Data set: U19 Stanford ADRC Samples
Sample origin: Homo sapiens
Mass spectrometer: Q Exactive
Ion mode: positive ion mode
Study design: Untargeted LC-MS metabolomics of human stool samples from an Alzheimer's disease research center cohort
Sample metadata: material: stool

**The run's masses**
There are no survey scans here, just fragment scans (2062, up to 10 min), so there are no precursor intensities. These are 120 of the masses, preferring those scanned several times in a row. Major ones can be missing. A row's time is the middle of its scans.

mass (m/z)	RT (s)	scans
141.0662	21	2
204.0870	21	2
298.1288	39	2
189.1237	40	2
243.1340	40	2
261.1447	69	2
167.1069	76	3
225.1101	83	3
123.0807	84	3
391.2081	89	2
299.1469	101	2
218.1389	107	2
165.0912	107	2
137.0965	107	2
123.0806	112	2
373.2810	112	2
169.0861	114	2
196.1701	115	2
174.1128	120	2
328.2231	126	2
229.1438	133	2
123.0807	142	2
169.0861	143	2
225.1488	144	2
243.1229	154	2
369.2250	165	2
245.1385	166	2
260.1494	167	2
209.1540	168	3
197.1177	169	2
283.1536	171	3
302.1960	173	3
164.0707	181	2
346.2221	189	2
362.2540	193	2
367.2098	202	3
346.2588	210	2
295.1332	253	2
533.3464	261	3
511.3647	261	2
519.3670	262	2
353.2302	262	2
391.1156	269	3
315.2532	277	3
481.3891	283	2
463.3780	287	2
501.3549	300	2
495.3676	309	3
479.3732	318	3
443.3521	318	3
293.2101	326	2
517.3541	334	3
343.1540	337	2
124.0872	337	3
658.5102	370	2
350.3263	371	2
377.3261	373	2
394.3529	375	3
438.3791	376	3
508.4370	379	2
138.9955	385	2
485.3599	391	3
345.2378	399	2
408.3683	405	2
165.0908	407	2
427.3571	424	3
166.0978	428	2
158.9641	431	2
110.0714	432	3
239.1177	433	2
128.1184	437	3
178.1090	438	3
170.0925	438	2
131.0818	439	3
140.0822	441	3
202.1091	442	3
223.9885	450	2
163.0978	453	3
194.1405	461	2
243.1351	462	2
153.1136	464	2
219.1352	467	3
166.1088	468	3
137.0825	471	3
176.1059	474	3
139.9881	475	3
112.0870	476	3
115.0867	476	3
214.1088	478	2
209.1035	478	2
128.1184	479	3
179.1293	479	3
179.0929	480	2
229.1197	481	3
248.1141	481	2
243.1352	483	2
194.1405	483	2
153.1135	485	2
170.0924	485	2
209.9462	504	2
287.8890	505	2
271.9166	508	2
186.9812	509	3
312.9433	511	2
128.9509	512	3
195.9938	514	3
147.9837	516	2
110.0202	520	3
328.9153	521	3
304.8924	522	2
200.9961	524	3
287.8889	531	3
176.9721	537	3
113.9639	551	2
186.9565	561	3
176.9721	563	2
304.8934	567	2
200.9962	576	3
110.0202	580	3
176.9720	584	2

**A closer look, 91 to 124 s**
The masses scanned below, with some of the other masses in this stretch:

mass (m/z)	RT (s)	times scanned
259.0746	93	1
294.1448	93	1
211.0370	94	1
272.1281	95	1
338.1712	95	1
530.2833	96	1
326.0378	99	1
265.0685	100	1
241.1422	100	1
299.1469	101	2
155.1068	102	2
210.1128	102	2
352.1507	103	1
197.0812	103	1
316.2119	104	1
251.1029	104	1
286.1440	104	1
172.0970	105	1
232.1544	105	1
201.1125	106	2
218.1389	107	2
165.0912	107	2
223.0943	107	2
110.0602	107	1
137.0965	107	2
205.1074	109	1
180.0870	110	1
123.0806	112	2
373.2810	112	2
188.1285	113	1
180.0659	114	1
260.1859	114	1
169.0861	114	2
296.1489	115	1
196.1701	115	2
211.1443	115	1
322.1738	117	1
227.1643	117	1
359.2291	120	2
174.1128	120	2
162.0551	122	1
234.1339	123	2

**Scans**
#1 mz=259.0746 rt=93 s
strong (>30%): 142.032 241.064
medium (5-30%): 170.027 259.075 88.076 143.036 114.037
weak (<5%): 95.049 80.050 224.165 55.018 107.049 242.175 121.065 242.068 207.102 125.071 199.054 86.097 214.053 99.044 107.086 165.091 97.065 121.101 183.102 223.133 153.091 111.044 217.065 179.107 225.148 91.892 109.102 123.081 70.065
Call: C10H15N2O4S+; most likely C10H14N2O4S as [M+H]+. No structure assigned. Confidence 0.92. Likely class: Carboxylic acids and derivatives.
Peak formulas, by exact mass:
80.050 C5H6N+
88.076 C4H10NO+
95.049 C6H7O+
114.037 C5H8NS+
142.032 C6H8NOS+
170.027 C7H8NO2S+ (C3H7NO2 lost)
241.064 C10H13N2O3S+ (H2O lost)
259.075 precursor

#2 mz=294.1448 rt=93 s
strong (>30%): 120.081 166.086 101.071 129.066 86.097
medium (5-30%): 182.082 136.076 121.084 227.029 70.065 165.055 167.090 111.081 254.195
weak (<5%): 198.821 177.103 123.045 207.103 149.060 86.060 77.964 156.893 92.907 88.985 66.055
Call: C14H20N3O4+; most likely C14H19N3O4 as [M+H]+. No structure assigned. Confidence 0.98. Likely class: Carboxylic acids and derivatives.
Peak formulas, by exact mass:
70.065 C4H8N+
86.060 C4H8NO+
86.097 C5H12N+
101.071 C4H9N2O+
111.081 C7H11O+
120.081 C8H10N+
123.045 C7H7O2+
129.066 C5H9N2O2+
136.076 C8H10NO+
149.060 C9H9O2+
165.055 C9H9O3+
166.086 C9H12NO2+
177.103 C10H13N2O+
182.082 C9H12NO3+
207.103 C12H15O3+ (C2H5N3O lost)

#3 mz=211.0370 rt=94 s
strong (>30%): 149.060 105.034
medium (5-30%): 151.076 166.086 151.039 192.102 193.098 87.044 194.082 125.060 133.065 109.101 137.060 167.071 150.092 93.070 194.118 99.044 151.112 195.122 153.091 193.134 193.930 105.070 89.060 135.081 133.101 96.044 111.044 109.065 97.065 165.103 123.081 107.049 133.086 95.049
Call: Ion formula C8H12KO4+; adduct and structure open. This ion alone may not settle the call. Much of the strong signal is not assigned to this ion.

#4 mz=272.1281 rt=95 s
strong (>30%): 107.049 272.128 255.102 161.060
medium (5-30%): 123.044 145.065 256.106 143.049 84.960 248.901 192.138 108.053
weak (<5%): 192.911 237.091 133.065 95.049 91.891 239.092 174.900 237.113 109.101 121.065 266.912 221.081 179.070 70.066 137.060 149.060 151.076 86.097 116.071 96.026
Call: [M+H]+ of C16H17NO3. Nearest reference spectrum Higenamine, Oc1ccc(CC2NCCc3cc(O)c(O)cc32)cc1; the fit is partial, so an isomer is as likely.
Peak formulas, by exact mass:
95.049 C6H7O+
107.049 C7H7O+
121.065 C8H9O+
123.044 C7H7O2+
133.065 C9H9O+
137.060 C8H9O2+
143.049 C10H7O+
145.065 C10H9O+
149.060 C9H9O2+
161.060 C10H9O2+
237.091 C16H13O2+ (H2O + NH3 lost)
255.102 C16H15O3+ (NH3 lost)
272.128 precursor

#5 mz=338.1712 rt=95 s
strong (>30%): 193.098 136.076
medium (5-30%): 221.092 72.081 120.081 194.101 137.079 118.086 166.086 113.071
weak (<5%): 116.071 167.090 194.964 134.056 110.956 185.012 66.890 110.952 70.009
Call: C16H24N3O5+; most likely C16H23N3O5 as [M+H]+. No structure assigned. Confidence 0.98.
Peak formulas, by exact mass:
72.081 C4H10N+
113.071 C5H9N2O+
116.071 C5H10NO2+
118.086 C5H12NO2+
120.081 C8H10N+
134.056 C3H8N3O3+
136.076 C8H10NO+
166.086 C9H12NO2+
193.098 C10H13N2O2+
221.092 C11H13N2O3+
Possible structures for C16H23N3O5 [M+H]+ (probability):
Gly-Tyr-Val, CC(C)C(NC(=O)C(Cc1ccc(O)cc1)NC(=O)CN)C(=O)O: 0.43
Tyr-Gly-Val, CC(C)C(NC(=O)CNC(=O)C(N)Cc1ccc(O)cc1)C(=O)O: 0.03
something else: 0.54

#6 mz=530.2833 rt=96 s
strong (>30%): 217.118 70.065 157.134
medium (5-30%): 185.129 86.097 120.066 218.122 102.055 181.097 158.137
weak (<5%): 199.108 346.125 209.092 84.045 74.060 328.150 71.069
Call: C23H40N5O9+; most likely C23H39N5O9 as [M+H]+. No structure assigned. Confidence 0.82.
Peak formulas, by exact mass:
70.065 C4H8N+
86.097 C5H12N+
102.055 C4H8NO2+
120.066 C4H10NO3+
157.134 C8H17N2O+
181.097 C9H13N2O2+
185.129 C9H17N2O2+
199.108 C9H15N2O3+
217.118 C9H17N2O4+

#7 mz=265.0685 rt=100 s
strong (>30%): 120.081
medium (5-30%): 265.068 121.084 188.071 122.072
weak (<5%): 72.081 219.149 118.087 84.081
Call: Low-mass fragments fit 122.072 C6H8N3+.

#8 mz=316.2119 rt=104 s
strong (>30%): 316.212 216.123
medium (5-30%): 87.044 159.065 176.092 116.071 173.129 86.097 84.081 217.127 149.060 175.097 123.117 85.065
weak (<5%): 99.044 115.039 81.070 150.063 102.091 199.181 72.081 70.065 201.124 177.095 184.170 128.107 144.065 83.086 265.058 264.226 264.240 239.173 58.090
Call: C16H30NO5+; most likely C16H29NO5 as [M+H]+. No structure assigned. Confidence 0.93.
Peak formulas, by exact mass:
81.070 C6H9+
84.081 C5H10N+
85.065 C5H9O+
86.097 C5H12N+
87.044 C4H7O2+
99.044 C5H7O2+
115.039 C5H7O3+
116.071 C5H10NO2+
123.117 C9H15+
149.060 C9H9O2+
159.065 C7H11O4+
175.097 C8H15O4+
176.092 C7H14NO4+
216.123 C10H18NO4+
316.212 precursor
Possible structures for C16H29NO5 [M+H]+ (probability):
COC(=O)CCC(=O)OCCN1C(C)(C)CC(O)CC1(C)C: 0.49
C=C(CC(=O)OC)OOCCN1C(C)(C)CC(O)CC1(C)C: 0.06
COC(=O)CCC(=O)OCCN1C(C)(C)CCC(O)C1(C)C: 0.03
something else: 0.42

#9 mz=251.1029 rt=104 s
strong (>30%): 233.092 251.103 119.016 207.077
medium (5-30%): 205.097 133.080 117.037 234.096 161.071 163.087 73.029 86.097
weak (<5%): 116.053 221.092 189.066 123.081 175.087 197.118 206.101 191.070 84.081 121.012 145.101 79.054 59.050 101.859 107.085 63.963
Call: Ion formula C12H15N2O4+; adduct and structure open. Confidence 0.99.
Peak formulas, by exact mass:
73.029 C3H5O2+
161.071 C9H9N2O+ (C3H6O3 lost)
163.087 C9H11N2O+ (C3H4O3 lost)
205.097 C11H13N2O2+ (CH2O2 lost)
207.077 C10H11N2O3+ (C2H4O lost)
233.092 C12H13N2O3+ (H2O lost)
251.103 precursor

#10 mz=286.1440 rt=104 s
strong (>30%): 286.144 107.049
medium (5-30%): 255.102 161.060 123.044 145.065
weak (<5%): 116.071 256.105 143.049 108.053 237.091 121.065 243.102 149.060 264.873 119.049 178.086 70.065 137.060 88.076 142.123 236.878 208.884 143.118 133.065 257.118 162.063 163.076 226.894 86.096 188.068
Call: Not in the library, but it fragments like Higenamine (Oc1ccc(CC2NCCc3cc(O)c(O)cc32)cc1) offset by +14.0157 = +CH2. Formula C17H19NO3, [M+H]+. The link is tentative.
Peak formulas, by exact mass:
107.049 C7H7O+
121.065 C8H9O+
123.044 C7H7O2+
133.065 C9H9O+
137.060 C8H9O2+
143.049 C10H7O+
145.065 C10H9O+
149.060 C9H9O2+
161.060 C10H9O2+
163.076 C10H11O2+
178.086 C10H12NO2+
237.091 C16H13O2+
255.102 C16H15O3+ (CH5N lost)
286.144 precursor

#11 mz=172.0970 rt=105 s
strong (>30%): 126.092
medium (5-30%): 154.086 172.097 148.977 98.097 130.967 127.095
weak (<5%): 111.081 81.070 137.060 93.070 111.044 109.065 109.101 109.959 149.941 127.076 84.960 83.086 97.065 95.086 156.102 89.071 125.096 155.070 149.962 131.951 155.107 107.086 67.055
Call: C8H14NO3+; most likely C8H13NO3 as [M+H]+. No structure assigned. Confidence 0.80.
Peak formulas, by exact mass:
81.070 C6H9+ (C2H5NO3 lost)
98.097 C6H12N+ (C2H2O3 lost)
111.081 C7H11O+ (CH3NO2 lost)
126.092 C7H12NO+ (CH2O2 lost)
137.060 C8H9O2+ (H2O + NH3 lost)
154.086 C8H12NO2+ (H2O lost)
172.097 precursor

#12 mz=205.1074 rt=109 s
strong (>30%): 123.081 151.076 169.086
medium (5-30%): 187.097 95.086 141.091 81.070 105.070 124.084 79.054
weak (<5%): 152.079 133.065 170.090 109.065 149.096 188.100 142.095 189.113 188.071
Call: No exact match. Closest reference: Hydroxysebacic acid, O=C(O)CCCCCCC(O)CC(=O)O ([M+H]+ 219.1227), shifted by -14.0157 (-CH2). Ion C9H17O5+, neutral C9H16O5. Treat the relationship as a lead only.
Peak formulas, by exact mass:
79.054 C6H7+
81.070 C6H9+
95.086 C7H11+
105.070 C8H9+
109.065 C7H9O+
123.081 C8H11O+
133.065 C9H9O+
141.091 C8H13O2+ (CH2O2 + H2O lost)
151.076 C9H11O2+ (3 H2O lost)
169.086 C9H13O3+ (2 H2O lost)
187.097 C9H15O4+ (H2O lost)

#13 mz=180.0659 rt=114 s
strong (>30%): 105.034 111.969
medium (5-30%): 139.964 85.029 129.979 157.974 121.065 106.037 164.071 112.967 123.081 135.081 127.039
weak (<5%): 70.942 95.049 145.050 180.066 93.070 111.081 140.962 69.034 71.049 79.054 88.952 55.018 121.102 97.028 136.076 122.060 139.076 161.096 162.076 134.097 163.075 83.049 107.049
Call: Ion formula C9H10NO3+; adduct and structure open. Confidence 1.00.
Peak formulas, by exact mass:
85.029 C4H5O2+ (C5H5NO lost)
95.049 C6H7O+ (C3H3NO2 lost)
105.034 C7H5O+ (C2H5NO2 lost)
121.065 C8H9O+ (CHNO2 lost)
127.039 C6H7O3+ (C3H3N lost)
180.066 precursor

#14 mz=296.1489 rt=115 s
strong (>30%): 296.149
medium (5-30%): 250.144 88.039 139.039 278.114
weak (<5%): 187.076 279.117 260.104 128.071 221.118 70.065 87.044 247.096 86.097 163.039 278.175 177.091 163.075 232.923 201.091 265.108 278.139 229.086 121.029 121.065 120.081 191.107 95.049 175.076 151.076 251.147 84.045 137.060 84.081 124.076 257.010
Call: Ion formula probably C15H22NO5+. Confidence 0.83.
Peak formulas, by exact mass:
70.065 C4H8N+
84.045 C4H6NO+
84.081 C5H10N+
86.097 C5H12N+
87.044 C4H7O2+
88.039 C3H6NO2+
95.049 C6H7O+
120.081 C8H10N+
121.029 C7H5O2+
121.065 C8H9O+
124.076 C7H10NO+
128.071 C6H10NO2+
137.060 C8H9O2+
139.039 C7H7O3+
151.076 C9H11O2+
163.039 C9H7O3+
163.075 C10H11O2+
175.076 C11H11O2+
177.091 C11H13O2+
187.076 C12H11O2+
191.107 C12H15O2+
201.091 C13H13O2+
221.118 C13H17O3+ (C2H5NO2 lost)
229.086 C14H13O3+
247.096 C14H15O4+
250.144 C14H20NO3+ (CH2O2 lost)
265.108 C14H17O5+ (CH5N lost)
278.139 C15H20NO4+ (H2O lost)
296.149 precursor

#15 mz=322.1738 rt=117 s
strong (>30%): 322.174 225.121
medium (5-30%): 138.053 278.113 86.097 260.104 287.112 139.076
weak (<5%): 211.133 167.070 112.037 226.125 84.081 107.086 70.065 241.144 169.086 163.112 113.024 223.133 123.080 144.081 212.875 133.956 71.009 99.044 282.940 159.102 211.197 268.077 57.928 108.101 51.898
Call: C14H25N3NaO4+; most likely C14H25N3O4 as [M+Na]+. No structure assigned. Confidence 0.95.
Peak formulas, by exact mass:
70.065 C4H8N+
84.081 C5H10N+
86.097 C5H12N+
99.044 C5H7O2+
107.086 C8H11+
112.037 C3H7NNaO2+
113.024 C5H5O3+
123.080 C8H11O+
138.053 C5H9NNaO2+
139.076 C8H11O2+
144.081 C10H10N+
159.102 C8H15O3+
163.112 C11H15O+
167.070 C9H11O3+
169.086 C9H13O3+
211.133 C12H19O3+
223.133 C13H19O3+ (CH6N3NaO lost)
225.121 C9H18N2NaO3+ (C5H7NO lost)
241.144 C13H21O4+ (CH4N3Na lost)
322.174 precursor

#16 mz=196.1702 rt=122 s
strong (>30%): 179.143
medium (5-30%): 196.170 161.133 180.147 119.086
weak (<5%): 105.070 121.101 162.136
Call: Ion formula probably C12H22NO+. Confidence 0.81.
Peak formulas, by exact mass:
105.070 C8H9+
119.086 C9H11+
161.133 C12H17+ (H2O + NH3 lost)
179.143 C12H19O+ (NH3 lost)
196.170 precursor

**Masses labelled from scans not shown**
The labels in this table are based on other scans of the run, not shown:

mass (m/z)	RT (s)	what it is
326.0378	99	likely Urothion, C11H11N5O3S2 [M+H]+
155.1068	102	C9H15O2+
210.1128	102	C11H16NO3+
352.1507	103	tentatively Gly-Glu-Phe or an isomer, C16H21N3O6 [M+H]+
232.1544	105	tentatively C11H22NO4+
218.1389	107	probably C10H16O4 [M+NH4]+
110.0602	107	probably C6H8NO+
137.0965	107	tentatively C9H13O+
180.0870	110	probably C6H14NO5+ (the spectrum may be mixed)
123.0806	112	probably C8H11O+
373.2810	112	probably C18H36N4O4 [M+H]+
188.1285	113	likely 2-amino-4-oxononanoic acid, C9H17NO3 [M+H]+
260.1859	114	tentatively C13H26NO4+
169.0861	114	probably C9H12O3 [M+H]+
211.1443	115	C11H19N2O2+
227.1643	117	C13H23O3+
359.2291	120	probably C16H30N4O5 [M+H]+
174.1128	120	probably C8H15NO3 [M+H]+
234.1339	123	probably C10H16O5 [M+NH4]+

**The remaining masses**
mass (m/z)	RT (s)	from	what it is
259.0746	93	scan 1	probably C10H14N2O4S [M+H]+
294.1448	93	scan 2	probably C14H19N3O4 [M+H]+
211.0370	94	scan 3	probably C8H12KO4+ (the spectrum may be mixed)
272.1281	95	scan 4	tentatively Higenamine or an isomer, C16H17NO3 [M+H]+
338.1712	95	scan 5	probably C16H23N3O5 [M+H]+
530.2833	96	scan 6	probably C23H39N5O9 [M+H]+
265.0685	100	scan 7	unlabelled
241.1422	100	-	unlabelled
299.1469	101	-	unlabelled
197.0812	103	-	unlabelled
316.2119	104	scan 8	probably C16H29NO5 [M+H]+
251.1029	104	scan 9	C12H15N2O4+
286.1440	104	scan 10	probably C17H19NO3 [M+H]+
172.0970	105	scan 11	probably C8H13NO3 [M+H]+
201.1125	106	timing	probably [M+H]+ of the molecule that gives 218.1389 (C10H16O4)
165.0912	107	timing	probably [M+H-2H2O]+ of the molecule that gives 218.1389 (C10H16O4)
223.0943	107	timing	probably [M+Na]+ of the molecule that gives 218.1389 (C10H16O4)
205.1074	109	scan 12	probably C9H16O5 [M+H]+
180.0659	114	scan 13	C9H10NO3+
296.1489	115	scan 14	tentatively C15H22NO5+
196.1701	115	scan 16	tentatively C12H22NO+
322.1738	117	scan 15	probably C14H25N3O4 [M+Na]+
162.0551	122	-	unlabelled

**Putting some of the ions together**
- At 107 s, 4 masses probably come from one molecule, C10H16O4: 218.1389 [M+NH4]+, 201.1125 [M+H]+, 223.0943 [M+Na]+ and 165.0912 [M+H-2H2O]+.